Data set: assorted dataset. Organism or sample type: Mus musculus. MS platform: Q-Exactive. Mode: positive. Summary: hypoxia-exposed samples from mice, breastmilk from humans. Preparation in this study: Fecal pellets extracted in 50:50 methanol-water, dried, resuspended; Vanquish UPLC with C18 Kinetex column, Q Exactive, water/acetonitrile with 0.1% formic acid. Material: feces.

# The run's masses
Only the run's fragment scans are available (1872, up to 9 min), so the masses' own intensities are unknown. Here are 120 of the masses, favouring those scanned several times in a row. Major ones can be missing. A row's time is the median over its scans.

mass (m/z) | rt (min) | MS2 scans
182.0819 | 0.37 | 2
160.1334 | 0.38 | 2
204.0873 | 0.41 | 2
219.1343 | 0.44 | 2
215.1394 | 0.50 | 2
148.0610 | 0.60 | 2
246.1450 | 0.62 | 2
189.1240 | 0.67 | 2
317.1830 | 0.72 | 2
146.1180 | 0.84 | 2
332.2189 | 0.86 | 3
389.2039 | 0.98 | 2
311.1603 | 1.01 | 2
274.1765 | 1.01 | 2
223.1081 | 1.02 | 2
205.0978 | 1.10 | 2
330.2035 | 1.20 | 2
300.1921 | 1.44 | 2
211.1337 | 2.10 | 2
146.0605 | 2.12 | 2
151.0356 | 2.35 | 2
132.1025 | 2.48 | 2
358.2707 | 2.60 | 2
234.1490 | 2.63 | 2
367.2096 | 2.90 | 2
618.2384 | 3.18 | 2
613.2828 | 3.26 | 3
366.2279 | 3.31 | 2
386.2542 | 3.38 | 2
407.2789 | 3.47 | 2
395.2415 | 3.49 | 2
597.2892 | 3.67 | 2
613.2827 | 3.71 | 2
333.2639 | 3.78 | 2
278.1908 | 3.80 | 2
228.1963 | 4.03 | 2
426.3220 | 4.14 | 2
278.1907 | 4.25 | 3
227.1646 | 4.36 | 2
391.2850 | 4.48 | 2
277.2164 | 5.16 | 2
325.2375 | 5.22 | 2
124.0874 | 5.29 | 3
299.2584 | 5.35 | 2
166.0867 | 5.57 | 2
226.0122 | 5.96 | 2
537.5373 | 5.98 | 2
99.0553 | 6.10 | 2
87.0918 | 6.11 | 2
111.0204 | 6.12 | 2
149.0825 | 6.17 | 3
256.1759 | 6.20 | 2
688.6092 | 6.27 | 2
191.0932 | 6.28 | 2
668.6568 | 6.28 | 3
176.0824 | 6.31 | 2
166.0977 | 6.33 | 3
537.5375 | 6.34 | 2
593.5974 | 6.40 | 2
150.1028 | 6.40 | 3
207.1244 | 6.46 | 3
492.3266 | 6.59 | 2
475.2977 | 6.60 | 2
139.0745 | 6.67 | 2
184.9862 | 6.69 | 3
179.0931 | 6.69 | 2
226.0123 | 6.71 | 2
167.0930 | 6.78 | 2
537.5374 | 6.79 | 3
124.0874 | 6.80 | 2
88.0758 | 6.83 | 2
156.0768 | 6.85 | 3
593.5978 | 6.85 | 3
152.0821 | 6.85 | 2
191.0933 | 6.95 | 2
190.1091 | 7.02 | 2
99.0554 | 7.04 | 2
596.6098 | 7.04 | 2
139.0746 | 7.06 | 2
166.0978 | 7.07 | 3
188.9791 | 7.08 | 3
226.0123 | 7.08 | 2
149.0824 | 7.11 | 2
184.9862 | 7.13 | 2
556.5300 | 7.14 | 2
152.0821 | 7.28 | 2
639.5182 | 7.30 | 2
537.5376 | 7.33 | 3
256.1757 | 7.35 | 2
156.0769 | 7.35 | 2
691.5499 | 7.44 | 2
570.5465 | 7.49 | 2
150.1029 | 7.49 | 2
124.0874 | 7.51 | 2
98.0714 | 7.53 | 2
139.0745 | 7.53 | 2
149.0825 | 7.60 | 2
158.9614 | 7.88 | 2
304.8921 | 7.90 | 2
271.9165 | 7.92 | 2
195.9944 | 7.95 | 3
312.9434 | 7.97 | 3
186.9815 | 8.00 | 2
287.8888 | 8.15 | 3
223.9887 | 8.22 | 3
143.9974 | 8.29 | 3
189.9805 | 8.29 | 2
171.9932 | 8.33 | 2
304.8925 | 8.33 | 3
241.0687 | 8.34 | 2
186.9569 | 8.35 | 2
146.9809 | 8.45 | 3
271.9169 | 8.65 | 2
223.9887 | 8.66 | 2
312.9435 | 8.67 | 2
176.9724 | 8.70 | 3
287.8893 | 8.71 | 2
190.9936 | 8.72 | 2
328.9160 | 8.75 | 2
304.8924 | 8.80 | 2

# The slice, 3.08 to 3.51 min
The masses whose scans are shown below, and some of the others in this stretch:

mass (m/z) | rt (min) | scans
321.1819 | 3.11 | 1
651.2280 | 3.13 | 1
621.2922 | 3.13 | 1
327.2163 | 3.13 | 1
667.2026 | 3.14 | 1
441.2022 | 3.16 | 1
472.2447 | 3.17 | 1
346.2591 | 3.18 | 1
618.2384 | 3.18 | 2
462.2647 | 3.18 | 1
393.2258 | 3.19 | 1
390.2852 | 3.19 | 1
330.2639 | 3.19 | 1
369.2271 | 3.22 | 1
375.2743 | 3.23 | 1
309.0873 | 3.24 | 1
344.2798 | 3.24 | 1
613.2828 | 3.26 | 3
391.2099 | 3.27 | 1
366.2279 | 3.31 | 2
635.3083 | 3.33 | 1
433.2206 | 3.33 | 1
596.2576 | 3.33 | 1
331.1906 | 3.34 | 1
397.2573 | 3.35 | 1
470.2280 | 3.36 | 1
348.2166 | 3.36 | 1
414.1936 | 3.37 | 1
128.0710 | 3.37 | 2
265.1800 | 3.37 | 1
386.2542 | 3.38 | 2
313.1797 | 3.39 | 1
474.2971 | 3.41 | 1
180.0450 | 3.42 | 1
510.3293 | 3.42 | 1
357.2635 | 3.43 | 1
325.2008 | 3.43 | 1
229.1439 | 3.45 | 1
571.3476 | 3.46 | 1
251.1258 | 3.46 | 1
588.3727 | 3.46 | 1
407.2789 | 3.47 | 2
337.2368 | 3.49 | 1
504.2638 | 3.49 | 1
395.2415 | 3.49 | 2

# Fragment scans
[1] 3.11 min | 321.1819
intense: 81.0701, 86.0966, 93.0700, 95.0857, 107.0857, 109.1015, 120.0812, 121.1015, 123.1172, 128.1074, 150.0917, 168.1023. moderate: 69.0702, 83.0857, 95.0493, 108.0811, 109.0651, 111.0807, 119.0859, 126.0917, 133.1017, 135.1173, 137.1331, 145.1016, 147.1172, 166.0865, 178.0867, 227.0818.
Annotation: Ion C17H25N2O4+, likely [M+H]+ of C17H24N2O4; structure open. This scan alone may not settle the call.
Annotated peaks:
  69.0702 C5H9+
  81.0701 C6H9+
  83.0857 C6H11+
  86.0966 C5H12N+
  93.0700 C7H9+
  95.0493 C6H7O+
  95.0857 C7H11+
  107.0857 C8H11+
  108.0811 C7H10N+
  109.0651 C7H9O+
  109.1015 C8H13+
  111.0807 C7H11O+
  119.0859 C9H11+
  120.0812 C8H10N+
  121.1015 C9H13+
  123.1172 C9H15+
  126.0917 C7H12NO+
  128.1074 C7H14NO+
  133.1017 C10H13+
  135.1173 C10H15+
  137.1331 C10H17+
  145.1016 C11H13+
  147.1172 C11H15+
  150.0917 C9H12NO+
  166.0865 C9H12NO2+
  168.1023 C9H14NO2+
  178.0867 C10H12NO2+

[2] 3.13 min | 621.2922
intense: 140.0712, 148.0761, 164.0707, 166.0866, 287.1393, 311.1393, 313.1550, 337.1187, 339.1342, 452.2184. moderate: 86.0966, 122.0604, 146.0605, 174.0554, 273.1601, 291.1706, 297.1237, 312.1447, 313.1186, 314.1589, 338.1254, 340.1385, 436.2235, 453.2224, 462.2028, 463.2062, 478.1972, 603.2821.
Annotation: Ion C33H41N4O8+, likely [M+H]+ of C33H40N4O8; structure open. Likely class: Tetrapyrroles and derivatives.
Annotated peaks:
  86.0966 C5H12N+
  122.0604 C7H8NO+
  140.0712 C7H10NO2+
  146.0605 C9H8NO+
  148.0761 C9H10NO+
  164.0707 C9H10NO2+
  166.0866 C9H12NO2+
  174.0554 C10H8NO2+
  273.1601 C16H21N2O2+
  287.1393 C16H19N2O3+
  291.1706 C16H23N2O3+
  297.1237 C17H17N2O3+
  311.1393 C18H19N2O3+
  313.1186 C17H17N2O4+
  313.1550 C18H21N2O3+
  337.1187 C19H17N2O4+
  338.1254 C16H20NO7+
  339.1342 C19H19N2O4+
  436.2235 C25H30N3O4+
  452.2184 C25H30N3O5+
  462.2028 C26H28N3O5+
  478.1972 C26H28N3O6+
  603.2821 C33H39N4O7+ (loss of H2O)

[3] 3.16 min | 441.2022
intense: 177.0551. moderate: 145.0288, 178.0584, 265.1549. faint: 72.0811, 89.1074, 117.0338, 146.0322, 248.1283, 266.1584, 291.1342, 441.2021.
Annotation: [M+H]+ of Diferuloyl putrescine (C24H28N2O6); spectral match. COc1cc(C=CC(=O)NCCCCNC(=O)C=Cc2ccc(O)c(OC)c2)ccc1O. Class: Benzenoids / Phenols.
Annotated peaks:
  117.0338 C8H5O+
  145.0288 C9H5O2+
  177.0551 C10H9O3+ feruloyl acylium
  248.1283 C14H18NO3+ from *CCCCNC(=O)C=Cc1ccc(O)c(OC)c1
  265.1549 C14H21N2O3+ from *NCCCCNC(=O)C=Cc1ccc(O)c(OC)c1
  291.1342 C15H19N2O4+ from *C(=O)NCCCCNC(=O)C=Cc1ccc(O)c(OC)c1
  441.2021 C24H29N2O6+ (precursor)

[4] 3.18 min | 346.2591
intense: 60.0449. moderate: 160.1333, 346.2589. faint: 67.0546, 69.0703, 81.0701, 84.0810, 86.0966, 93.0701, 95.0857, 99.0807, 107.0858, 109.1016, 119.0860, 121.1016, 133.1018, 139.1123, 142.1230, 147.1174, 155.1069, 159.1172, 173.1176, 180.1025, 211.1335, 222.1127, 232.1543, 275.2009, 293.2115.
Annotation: Ion formula C18H36NO5+; adduct and structure open. This scan alone may not settle the call.
Annotated peaks:
  67.0546 C5H7+
  69.0703 C5H9+
  81.0701 C6H9+
  93.0701 C7H9+
  95.0857 C7H11+
  99.0807 C6H11O+
  107.0858 C8H11+
  109.1016 C8H13+
  119.0860 C9H11+
  121.1016 C9H13+
  133.1018 C10H13+
  139.1123 C9H15O+
  147.1174 C11H15+
  155.1069 C9H15O2+
  159.1172 C12H15+
  160.1333 C8H18NO2+
  173.1176 C9H17O3+
  180.1025 C10H14NO2+
  232.1543 C11H22NO4+
  275.2009 C18H27O2+
  293.2115 C18H29O3+ (loss of 2 H2O + NH3)
  346.2589 C18H36NO5+ (precursor)

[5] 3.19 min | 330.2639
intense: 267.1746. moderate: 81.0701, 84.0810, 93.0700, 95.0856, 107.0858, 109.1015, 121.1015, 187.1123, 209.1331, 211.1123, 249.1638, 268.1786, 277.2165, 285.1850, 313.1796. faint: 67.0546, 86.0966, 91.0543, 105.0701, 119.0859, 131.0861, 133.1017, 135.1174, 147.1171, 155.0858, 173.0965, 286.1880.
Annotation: Best ion formula, uncertain: C18H36NO4+. Some main peaks are unassigned, so the spectrum may be mixed.

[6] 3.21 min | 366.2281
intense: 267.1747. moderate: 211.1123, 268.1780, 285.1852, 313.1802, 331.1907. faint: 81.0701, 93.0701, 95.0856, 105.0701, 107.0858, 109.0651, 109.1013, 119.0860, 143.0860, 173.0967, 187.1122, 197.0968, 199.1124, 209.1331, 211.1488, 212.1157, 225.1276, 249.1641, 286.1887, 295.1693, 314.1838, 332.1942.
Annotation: Ion C20H32NO5+, likely [M+NH4]+ of C20H28O5; structure open. Likely class: Prenol lipids.
Annotated peaks:
  95.0856 C7H11+
  173.0967 C12H13O+
  187.1122 C13H15O+
  249.1641 C19H21+
  267.1747 C19H23O+
  285.1852 C19H25O2+
  313.1802 C20H25O3+ (loss of 2 H2O + NH3)
  331.1907 C20H27O4+ (loss of H2O + NH3)

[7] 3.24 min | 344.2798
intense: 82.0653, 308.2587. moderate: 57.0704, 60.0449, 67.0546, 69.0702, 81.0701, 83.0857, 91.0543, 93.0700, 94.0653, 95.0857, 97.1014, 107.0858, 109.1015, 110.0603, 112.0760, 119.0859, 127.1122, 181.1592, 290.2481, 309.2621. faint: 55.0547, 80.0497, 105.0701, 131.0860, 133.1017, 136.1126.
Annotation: Ion formula C19H38NO4+; adduct and structure open.
Annotated peaks:
  55.0547 C4H7+
  57.0704 C4H9+
  60.0449 C2H6NO+
  67.0546 C5H7+
  69.0702 C5H9+
  80.0497 C5H6N+
  81.0701 C6H9+
  82.0653 C5H8N+
  83.0857 C6H11+
  91.0543 C7H7+
  93.0700 C7H9+
  94.0653 C6H8N+
  95.0857 C7H11+
  97.1014 C7H13+
  105.0701 C8H9+
  107.0858 C8H11+
  109.1015 C8H13+
  110.0603 C6H8NO+
  112.0760 C6H10NO+
  119.0859 C9H11+
  127.1122 C8H15O+
  131.0860 C10H11+
  133.1017 C10H13+
  136.1126 C9H14N+
  181.1592 C12H21O+
  290.2481 C19H32NO+ (loss of 3 H2O)
  308.2587 C19H34NO2+ (loss of 2 H2O)

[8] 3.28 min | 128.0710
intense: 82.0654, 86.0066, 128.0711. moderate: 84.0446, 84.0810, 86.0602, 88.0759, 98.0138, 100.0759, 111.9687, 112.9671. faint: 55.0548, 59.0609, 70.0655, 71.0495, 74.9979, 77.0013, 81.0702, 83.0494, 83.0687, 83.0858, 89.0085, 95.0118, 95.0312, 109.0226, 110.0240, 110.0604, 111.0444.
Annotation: Ion formula C6H10NO2+; adduct and structure open. Possibly formed in the source.
Annotated peaks:
  55.0548 C4H7+ (loss of C2H3NO2)
  70.0655 C4H8N+ (loss of C2H2O2)
  82.0654 C5H8N+ (loss of CH2O2)
  84.0446 C4H6NO+ (loss of C2H4O)
  84.0810 C5H10N+ (loss of CO2)
  86.0602 C4H8NO+ (loss of C2H2O)
  100.0759 C5H10NO+ (loss of CO)
  110.0604 C6H8NO+ (loss of H2O)
  128.0711 C6H10NO2+ (precursor)

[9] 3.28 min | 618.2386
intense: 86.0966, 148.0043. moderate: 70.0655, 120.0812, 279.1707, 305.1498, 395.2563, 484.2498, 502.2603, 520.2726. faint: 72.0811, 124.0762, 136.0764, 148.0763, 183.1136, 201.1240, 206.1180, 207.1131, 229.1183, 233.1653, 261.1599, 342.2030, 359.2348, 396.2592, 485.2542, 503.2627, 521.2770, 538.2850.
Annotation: Ion C26H45NNaO10S2+, likely [M+Na]+ of C26H45NO10S2; structure open. Likely class: Steroids and steroid derivatives.
Annotated peaks:
  70.0655 C4H8N+
  72.0811 C4H10N+
  86.0966 C5H12N+
  120.0812 C8H10N+
  124.0762 C7H10NO+
  136.0764 C8H10NO+
  148.0763 C9H10NO+
  520.2726 C26H43NNaO6S+ (loss of H2O4S)
Structure candidates for C26H45NO10S2 [M+Na]+, most likely first:
  CC(CCC(=O)NCCS(=O)(=O)O)C1CCC2C3C(OS(=O)(=O)O)CC4CC(O)CCC4(C)C3CC(O)C12C: 10%
  3-Sulfocholyltaurine, CC(CCC(=O)NCCS(=O)(=O)O)C1CCC2C3C(O)CC4CC(OS(=O)(=O)O)CCC4(C)C3CC(O)C12C: 9%
  CC(CCC(=O)NCCS(=O)(=O)O)C1CCC2C3C(OS(=O)(=O)O)C(O)C4CC(O)CCC4(C)C3CCC12C: 6%
  something else: 75%

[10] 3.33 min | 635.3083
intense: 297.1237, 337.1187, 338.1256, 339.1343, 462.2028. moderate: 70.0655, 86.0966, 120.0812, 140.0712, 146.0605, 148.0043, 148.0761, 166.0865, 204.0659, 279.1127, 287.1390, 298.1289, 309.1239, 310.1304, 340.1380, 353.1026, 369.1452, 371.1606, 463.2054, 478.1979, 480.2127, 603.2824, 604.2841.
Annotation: Ion C34H43N4O8+, likely [M+H]+ of C34H42N4O8; structure open. Likely class: Tetrapyrroles and derivatives.
Annotated peaks:
  70.0655 C4H8N+
  86.0966 C5H12N+
  120.0812 C8H10N+
  140.0712 C7H10NO2+
  146.0605 C9H8NO+
  148.0761 C9H10NO+
  166.0865 C9H12NO2+
  204.0659 C11H10NO3+
  279.1127 C17H15N2O2+
  287.1390 C16H19N2O3+
  297.1237 C17H17N2O3+
  309.1239 C18H17N2O3+
  310.1304 C15H20NO6+
  337.1187 C19H17N2O4+
  338.1256 C16H20NO7+
  339.1343 C19H19N2O4+
  353.1026 C20H17O6+
  369.1452 C20H21N2O5+
  371.1606 C20H23N2O5+
  462.2028 C26H28N3O5+
  478.1979 C26H28N3O6+
  480.2127 C26H30N3O6+
  603.2824 C33H39N4O7+ (loss of CH4O)
Structure candidates for C34H42N4O8 [M+H]+, most likely first:
  CCC1=C(C)C(Cc2[nH]c(C3c4[nH]c(CC5NC(=O)C(C)=C5CCO)c(C)c4C(=O)C3C(=O)OC)c(CCC(=O)O)c2C)NC1=O (in silico): 12%
  something else: 88%

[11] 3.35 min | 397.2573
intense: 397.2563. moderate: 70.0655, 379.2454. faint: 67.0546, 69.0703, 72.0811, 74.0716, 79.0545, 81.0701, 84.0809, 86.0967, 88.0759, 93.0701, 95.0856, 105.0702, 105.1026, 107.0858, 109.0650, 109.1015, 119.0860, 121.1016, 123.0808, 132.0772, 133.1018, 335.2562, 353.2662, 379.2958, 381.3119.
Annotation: By mass alone: 133.1018 C10H13+, 123.0808 C8H11O+, 121.1016 C9H13+, 119.0860 C9H11+, 109.1015 C8H13+, 109.0650 C7H9O+, 107.0858 C8H11+, 105.1026 C4H13N2O+, 105.0702 C8H9+, 95.0856 C7H11+, 93.0701 C7H9+, 88.0759 C4H10NO+, 86.0967 C5H12N+, 84.0809 C5H10N+, 81.0701 C6H9+, 79.0545 C6H7+, 74.0716 C2H8N3+, 72.0811 C4H10N+, 70.0655 C4H8N+, 69.0703 C5H9+, 67.0546 C5H7+. Tentative formulas, best first: C18H33N6O4+, score 0.36. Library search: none.

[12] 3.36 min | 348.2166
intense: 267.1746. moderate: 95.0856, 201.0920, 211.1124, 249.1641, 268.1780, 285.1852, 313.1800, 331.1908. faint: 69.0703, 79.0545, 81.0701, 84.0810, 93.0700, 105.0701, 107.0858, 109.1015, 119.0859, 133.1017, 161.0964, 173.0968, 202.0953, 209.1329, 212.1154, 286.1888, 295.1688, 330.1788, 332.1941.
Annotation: Ion C20H30NO4+, likely [M+NH4]+ of C20H26O4; structure open.
Annotated peaks:
  69.0703 C5H9+
  79.0545 C6H7+
  81.0701 C6H9+
  93.0700 C7H9+
  95.0856 C7H11+
  105.0701 C8H9+
  107.0858 C8H11+
  109.1015 C8H13+
  119.0859 C9H11+
  133.1017 C10H13+
  161.0964 C11H13O+
  173.0968 C12H13O+
  201.0920 C13H13O2+
  249.1641 C19H21+
  267.1746 C19H23O+
  285.1852 C19H25O2+ (loss of CH5NO2)
  313.1800 C20H25O3+ (loss of H2O + NH3)
  331.1908 C20H27O4+ (loss of NH3)
Structure candidates for C20H26O4 [M+NH4]+, most likely first:
  15-Hydroxy-7-oxodehydroabietic acid, CC(C)(O)c1ccc2c(c1)C(=O)CC1C(C)(C(=O)O)CCCC21C: 12%
  C=C1C(=O)C23CCC4C(C)(C(=O)O)CCCC4(C)C2=CCC1(O)C3: 5%
  C=C1C(=O)C23CCC4C5(C)CCCC4(OC5=O)C2(C)CCC1(O)C3: 4%
  something else: 79%

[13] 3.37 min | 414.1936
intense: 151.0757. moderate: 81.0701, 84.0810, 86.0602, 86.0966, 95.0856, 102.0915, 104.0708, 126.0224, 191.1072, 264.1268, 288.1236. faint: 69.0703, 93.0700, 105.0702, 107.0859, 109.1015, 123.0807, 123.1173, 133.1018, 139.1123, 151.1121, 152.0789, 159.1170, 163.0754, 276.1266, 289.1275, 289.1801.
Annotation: Ion C20H32NO6S+, likely [M+H]+ of C20H31NO6S; structure open.
Annotated peaks:
  69.0703 C5H9+
  81.0701 C6H9+
  84.0810 C5H10N+
  86.0602 C4H8NO+
  86.0966 C5H12N+
  93.0700 C7H9+
  95.0856 C7H11+
  102.0915 C5H12NO+
  104.0708 C4H10NO2+
  105.0702 C8H9+
  107.0859 C8H11+
  109.1015 C8H13+
  123.0807 C8H11O+
  123.1173 C9H15+
  126.0224 C2H8NO3S+
  133.1018 C10H13+
  139.1123 C9H15O+
  151.0757 C9H11O2+
  151.1121 C10H15O+
  159.1170 C12H15+
  163.0754 C10H11O2+
  191.1072 C12H15O2+
  264.1268 C11H22NO4S+
  276.1266 C12H22NO4S+
  289.1275 C17H21O2S+
  289.1801 C18H25O3+
Structure candidates for C20H31NO6S [M+H]+, most likely first:
  Cc1c(O)cc2c(c1C)OC(C)(CCCC(C)C(=O)NCCS(=O)(=O)O)CC2 (in silico): 21%
  something else: 79%

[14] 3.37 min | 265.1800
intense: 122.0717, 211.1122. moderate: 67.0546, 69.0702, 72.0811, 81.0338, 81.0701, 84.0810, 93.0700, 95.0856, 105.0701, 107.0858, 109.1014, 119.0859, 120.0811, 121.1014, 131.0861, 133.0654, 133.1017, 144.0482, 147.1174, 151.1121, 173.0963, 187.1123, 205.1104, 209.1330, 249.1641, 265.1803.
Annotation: By mass alone: 151.1121 C10H15O+, 147.1174 C11H15+, 133.1017 C10H13+, 131.0861 C10H11+, 121.1014 C9H13+, 119.0859 C9H11+, 109.1014 C8H13+, 107.0858 C8H11+, 105.0701 C8H9+, 95.0856 C7H11+, 93.0700 C7H9+, 84.0810 C5H10N+, 81.0701 C6H9+, 81.0338 C5H5O+, 72.0811 C4H10N+, 69.0702 C5H9+, 67.0546 C5H7+. No formula scored well. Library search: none.

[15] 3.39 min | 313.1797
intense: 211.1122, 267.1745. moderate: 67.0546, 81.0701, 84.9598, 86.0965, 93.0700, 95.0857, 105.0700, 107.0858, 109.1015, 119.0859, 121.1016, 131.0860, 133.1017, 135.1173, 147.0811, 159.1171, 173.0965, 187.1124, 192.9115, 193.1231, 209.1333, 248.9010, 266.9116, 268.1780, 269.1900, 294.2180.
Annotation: Elutes with scan 6, and together they fit one molecule, C20H28O5, as [M+NH4]+ there and [M+H-2H2O]+ here. Without that clue: Losses from the precursor: CO2 to 269.1900, CH2O2 to 267.1745. By mass alone: 159.1171 C12H15+, 135.1173 C10H15+, 133.1017 C10H13+, 131.0860 C10H11+, 121.1016 C9H13+, 119.0859 C9H11+, 109.1015 C8H13+, 107.0858 C8H11+, 105.0700 C8H9+, 95.0857 C7H11+, 93.0700 C7H9+, 86.0965 C5H12N+, 81.0701 C6H9+, 67.0546 C5H7+. No formula scored well. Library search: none.

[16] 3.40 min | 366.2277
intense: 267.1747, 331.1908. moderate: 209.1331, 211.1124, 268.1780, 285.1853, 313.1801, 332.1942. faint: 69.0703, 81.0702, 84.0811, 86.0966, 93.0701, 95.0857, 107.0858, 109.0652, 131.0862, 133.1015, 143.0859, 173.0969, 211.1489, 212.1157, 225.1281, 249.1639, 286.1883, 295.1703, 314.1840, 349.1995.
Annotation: Ion C20H32NO5+, likely [M+NH4]+ of C20H28O5; structure open. Likely class: Prenol lipids.
Annotated peaks:
  81.0702 C6H9+
  93.0701 C7H9+
  95.0857 C7H11+
  249.1639 C19H21+
  267.1747 C19H23O+
  285.1853 C19H25O2+
  295.1703 C20H23O2+
  313.1801 C20H25O3+ (loss of 2 H2O + NH3)
  331.1908 C20H27O4+ (loss of H2O + NH3)

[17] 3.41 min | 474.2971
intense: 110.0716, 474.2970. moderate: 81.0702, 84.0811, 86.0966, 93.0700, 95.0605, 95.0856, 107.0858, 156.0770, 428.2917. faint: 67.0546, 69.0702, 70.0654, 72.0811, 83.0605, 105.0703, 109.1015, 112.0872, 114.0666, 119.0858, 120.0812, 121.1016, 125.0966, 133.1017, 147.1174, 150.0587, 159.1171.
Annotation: Ion formula C26H40N3O5+; adduct and structure open.
Annotated peaks:
  67.0546 C5H7+
  69.0702 C5H9+
  70.0654 C4H8N+
  72.0811 C4H10N+
  81.0702 C6H9+
  83.0605 C4H7N2+
  84.0811 C5H10N+
  86.0966 C5H12N+
  93.0700 C7H9+
  95.0605 C5H7N2+
  95.0856 C7H11+
  105.0703 C8H9+
  107.0858 C8H11+
  109.1015 C8H13+
  110.0716 C5H8N3+
  112.0872 C5H10N3+
  114.0666 C4H8N3O+
  119.0858 C9H11+
  120.0812 C8H10N+
  121.1016 C9H13+
  125.0966 C8H13O+
  133.1017 C10H13+
  147.1174 C11H15+
  156.0770 C6H10N3O2+
  159.1171 C12H15+
  428.2917 C25H38N3O3+ (loss of CH2O2)
  474.2970 C26H40N3O5+ (precursor)

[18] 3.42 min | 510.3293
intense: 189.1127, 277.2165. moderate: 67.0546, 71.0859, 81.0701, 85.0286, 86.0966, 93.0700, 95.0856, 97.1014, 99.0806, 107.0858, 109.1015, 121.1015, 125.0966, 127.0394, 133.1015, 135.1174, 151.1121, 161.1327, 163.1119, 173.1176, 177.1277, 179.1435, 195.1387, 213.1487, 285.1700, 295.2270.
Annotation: Ion formula C24H48NO10+; adduct and structure open.
Annotated peaks:
  67.0546 C5H7+
  71.0859 C5H11+
  81.0701 C6H9+
  85.0286 C4H5O2+
  93.0700 C7H9+
  95.0856 C7H11+
  97.1014 C7H13+
  99.0806 C6H11O+
  107.0858 C8H11+
  109.1015 C8H13+
  121.1015 C9H13+
  125.0966 C8H13O+
  127.0394 C6H7O3+
  133.1015 C10H13+
  135.1174 C10H15+
  151.1121 C10H15O+
  161.1327 C12H17+
  163.1119 C11H15O+
  173.1176 C9H17O3+
  177.1277 C12H17O+
  179.1435 C12H19O+
  189.1127 C9H17O4+
  195.1387 C12H19O2+
  213.1487 C12H21O3+
  277.2165 C18H29O2+

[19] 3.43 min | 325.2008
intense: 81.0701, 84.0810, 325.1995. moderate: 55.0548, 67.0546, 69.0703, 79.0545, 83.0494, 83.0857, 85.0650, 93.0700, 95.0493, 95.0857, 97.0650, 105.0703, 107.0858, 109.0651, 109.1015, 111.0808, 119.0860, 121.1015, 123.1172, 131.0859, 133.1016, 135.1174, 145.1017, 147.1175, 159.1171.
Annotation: By mass alone: 159.1171 C12H15+, 147.1175 C11H15+, 145.1017 C11H13+, 135.1174 C10H15+, 133.1016 C10H13+, 131.0859 C10H11+, 123.1172 C9H15+, 121.1015 C9H13+, 119.0860 C9H11+, 111.0808 C7H11O+, 109.1015 C8H13+, 109.0651 C7H9O+, 107.0858 C8H11+, 105.0703 C8H9+, 97.0650 C6H9O+, 95.0857 C7H11+, 95.0493 C6H7O+, 93.0700 C7H9+, 85.0650 C5H9O+, 84.0810 C5H10N+, 83.0857 C6H11+, 83.0494 C5H7O+, 81.0701 C6H9+, 79.0545 C6H7+, 69.0703 C5H9+, 67.0546 C5H7+, 55.0548 C4H7+. No formula scored well. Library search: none.

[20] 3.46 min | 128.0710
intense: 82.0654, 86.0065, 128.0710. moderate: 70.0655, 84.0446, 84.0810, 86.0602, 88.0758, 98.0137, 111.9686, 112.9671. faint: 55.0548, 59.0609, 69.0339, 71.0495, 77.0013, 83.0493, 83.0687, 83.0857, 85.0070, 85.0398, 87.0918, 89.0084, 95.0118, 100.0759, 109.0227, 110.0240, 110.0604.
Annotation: Best ion formula, uncertain: C6H10NO2+.
Annotated peaks:
  55.0548 C4H7+ (loss of C2H3NO2)
  70.0655 C4H8N+ (loss of C2H2O2)
  82.0654 C5H8N+ (loss of CH2O2)
  84.0446 C4H6NO+ (loss of C2H4O)
  84.0810 C5H10N+ (loss of CO2)
  86.0602 C4H8NO+ (loss of C2H2O)
  100.0759 C5H10NO+ (loss of CO)
  110.0604 C6H8NO+ (loss of H2O)
  128.0710 C6H10NO2+ (precursor)

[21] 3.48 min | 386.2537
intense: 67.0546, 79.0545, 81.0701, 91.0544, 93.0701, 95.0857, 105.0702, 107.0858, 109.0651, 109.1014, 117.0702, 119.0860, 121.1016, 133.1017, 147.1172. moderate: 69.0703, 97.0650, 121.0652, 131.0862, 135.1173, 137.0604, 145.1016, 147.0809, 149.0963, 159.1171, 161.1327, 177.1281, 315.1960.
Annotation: Ion formula C20H36NO6+; adduct and structure open.
Annotated peaks:
  67.0546 C5H7+
  69.0703 C5H9+
  79.0545 C6H7+
  81.0701 C6H9+
  91.0544 C7H7+
  93.0701 C7H9+
  95.0857 C7H11+
  97.0650 C6H9O+
  105.0702 C8H9+
  107.0858 C8H11+
  109.0651 C7H9O+
  109.1014 C8H13+
  117.0702 C9H9+
  119.0860 C9H11+
  121.0652 C8H9O+
  121.1016 C9H13+
  131.0862 C10H11+
  133.1017 C10H13+
  135.1173 C10H15+
  137.0604 C8H9O2+
  145.1016 C11H13+
  147.0809 C10H11O+
  147.1172 C11H15+
  149.0963 C10H13O+
  159.1171 C12H15+
  161.1327 C12H17+
  177.1281 C12H17O+
  315.1960 C20H27O3+

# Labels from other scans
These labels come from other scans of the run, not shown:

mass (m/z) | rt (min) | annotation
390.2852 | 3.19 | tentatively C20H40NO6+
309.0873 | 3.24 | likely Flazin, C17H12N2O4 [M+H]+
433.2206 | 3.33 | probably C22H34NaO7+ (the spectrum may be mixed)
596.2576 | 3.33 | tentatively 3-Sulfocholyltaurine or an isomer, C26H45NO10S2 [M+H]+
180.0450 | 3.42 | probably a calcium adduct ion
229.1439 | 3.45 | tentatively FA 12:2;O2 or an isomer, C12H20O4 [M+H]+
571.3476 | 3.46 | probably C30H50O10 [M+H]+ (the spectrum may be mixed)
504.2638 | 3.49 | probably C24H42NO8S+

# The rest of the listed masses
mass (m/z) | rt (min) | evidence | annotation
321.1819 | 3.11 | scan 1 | probably C17H24N2O4 [M+H]+
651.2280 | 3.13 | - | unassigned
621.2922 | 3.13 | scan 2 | probably C33H40N4O8 [M+H]+
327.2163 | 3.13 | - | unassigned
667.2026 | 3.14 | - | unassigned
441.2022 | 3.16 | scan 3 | putatively Diferuloyl putrescine, C24H28N2O6 [M+H]+
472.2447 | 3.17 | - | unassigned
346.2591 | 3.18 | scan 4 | probably C18H36NO5+
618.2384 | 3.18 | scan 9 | probably C26H45NO10S2 [M+Na]+
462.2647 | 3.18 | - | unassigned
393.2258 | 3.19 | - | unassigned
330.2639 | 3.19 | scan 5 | tentatively C18H36NO4+ (the spectrum may be mixed)
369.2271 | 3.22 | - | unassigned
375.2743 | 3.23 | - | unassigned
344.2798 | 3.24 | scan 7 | C19H38NO4+
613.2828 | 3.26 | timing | probably [M+NH4]+ of the molecule that gives 596.2576 (tentatively 3-Sulfocholyltaurine or an isomer)
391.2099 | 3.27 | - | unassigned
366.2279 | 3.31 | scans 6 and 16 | probably C20H28O5 [M+NH4]+
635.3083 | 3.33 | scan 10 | probably C34H42N4O8 [M+H]+
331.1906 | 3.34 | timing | probably [M+H-H2O]+ of the molecule that gives 366.2279 (C20H28O5)
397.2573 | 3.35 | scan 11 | unassigned
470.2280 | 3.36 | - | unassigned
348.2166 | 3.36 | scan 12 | probably C20H26O4 [M+NH4]+
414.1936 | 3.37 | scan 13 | probably C20H31NO6S [M+H]+
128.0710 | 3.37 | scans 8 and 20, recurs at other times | C6H10NO2+ (perhaps background, or a peak's tail)
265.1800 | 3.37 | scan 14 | unassigned
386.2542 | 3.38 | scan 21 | C20H36NO6+
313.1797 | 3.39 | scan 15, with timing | probably [M+H-2H2O]+ of the molecule that gives 366.2279 (C20H28O5)
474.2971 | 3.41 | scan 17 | C26H40N3O5+
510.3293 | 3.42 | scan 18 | C24H48NO10+
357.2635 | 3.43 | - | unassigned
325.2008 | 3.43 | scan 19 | unassigned
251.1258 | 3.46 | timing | probably [M+Na]+ of the molecule that gives 229.1439 (tentatively FA 12:2;O2 or an isomer)
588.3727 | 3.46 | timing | probably [M+NH4]+ of the molecule that gives 571.3476 (C30H50O10)
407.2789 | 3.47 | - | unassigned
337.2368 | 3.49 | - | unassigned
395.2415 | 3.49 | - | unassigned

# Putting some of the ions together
- At 3.31 min, 3 masses probably come from one molecule, C20H28O5: 366.2279 [M+NH4]+, 331.1906 [M+H-H2O]+ and 313.1797 [M+H-2H2O]+.
- At 3.33 min, 2 masses probably come from one molecule, tentatively 3-Sulfocholyltaurine or an isomer (C26H45NO10S2): 596.2576 [M+H]+ and 613.2828 [M+NH4]+.
- At 3.45 min, 2 masses probably come from one molecule, tentatively FA 12:2;O2 or an isomer (C12H20O4): 229.1439 [M+H]+ and 251.1258 [M+Na]+.
- At 3.46 min, 2 masses probably come from one molecule, C30H50O10: 571.3476 [M+H]+ and 588.3727 [M+NH4]+.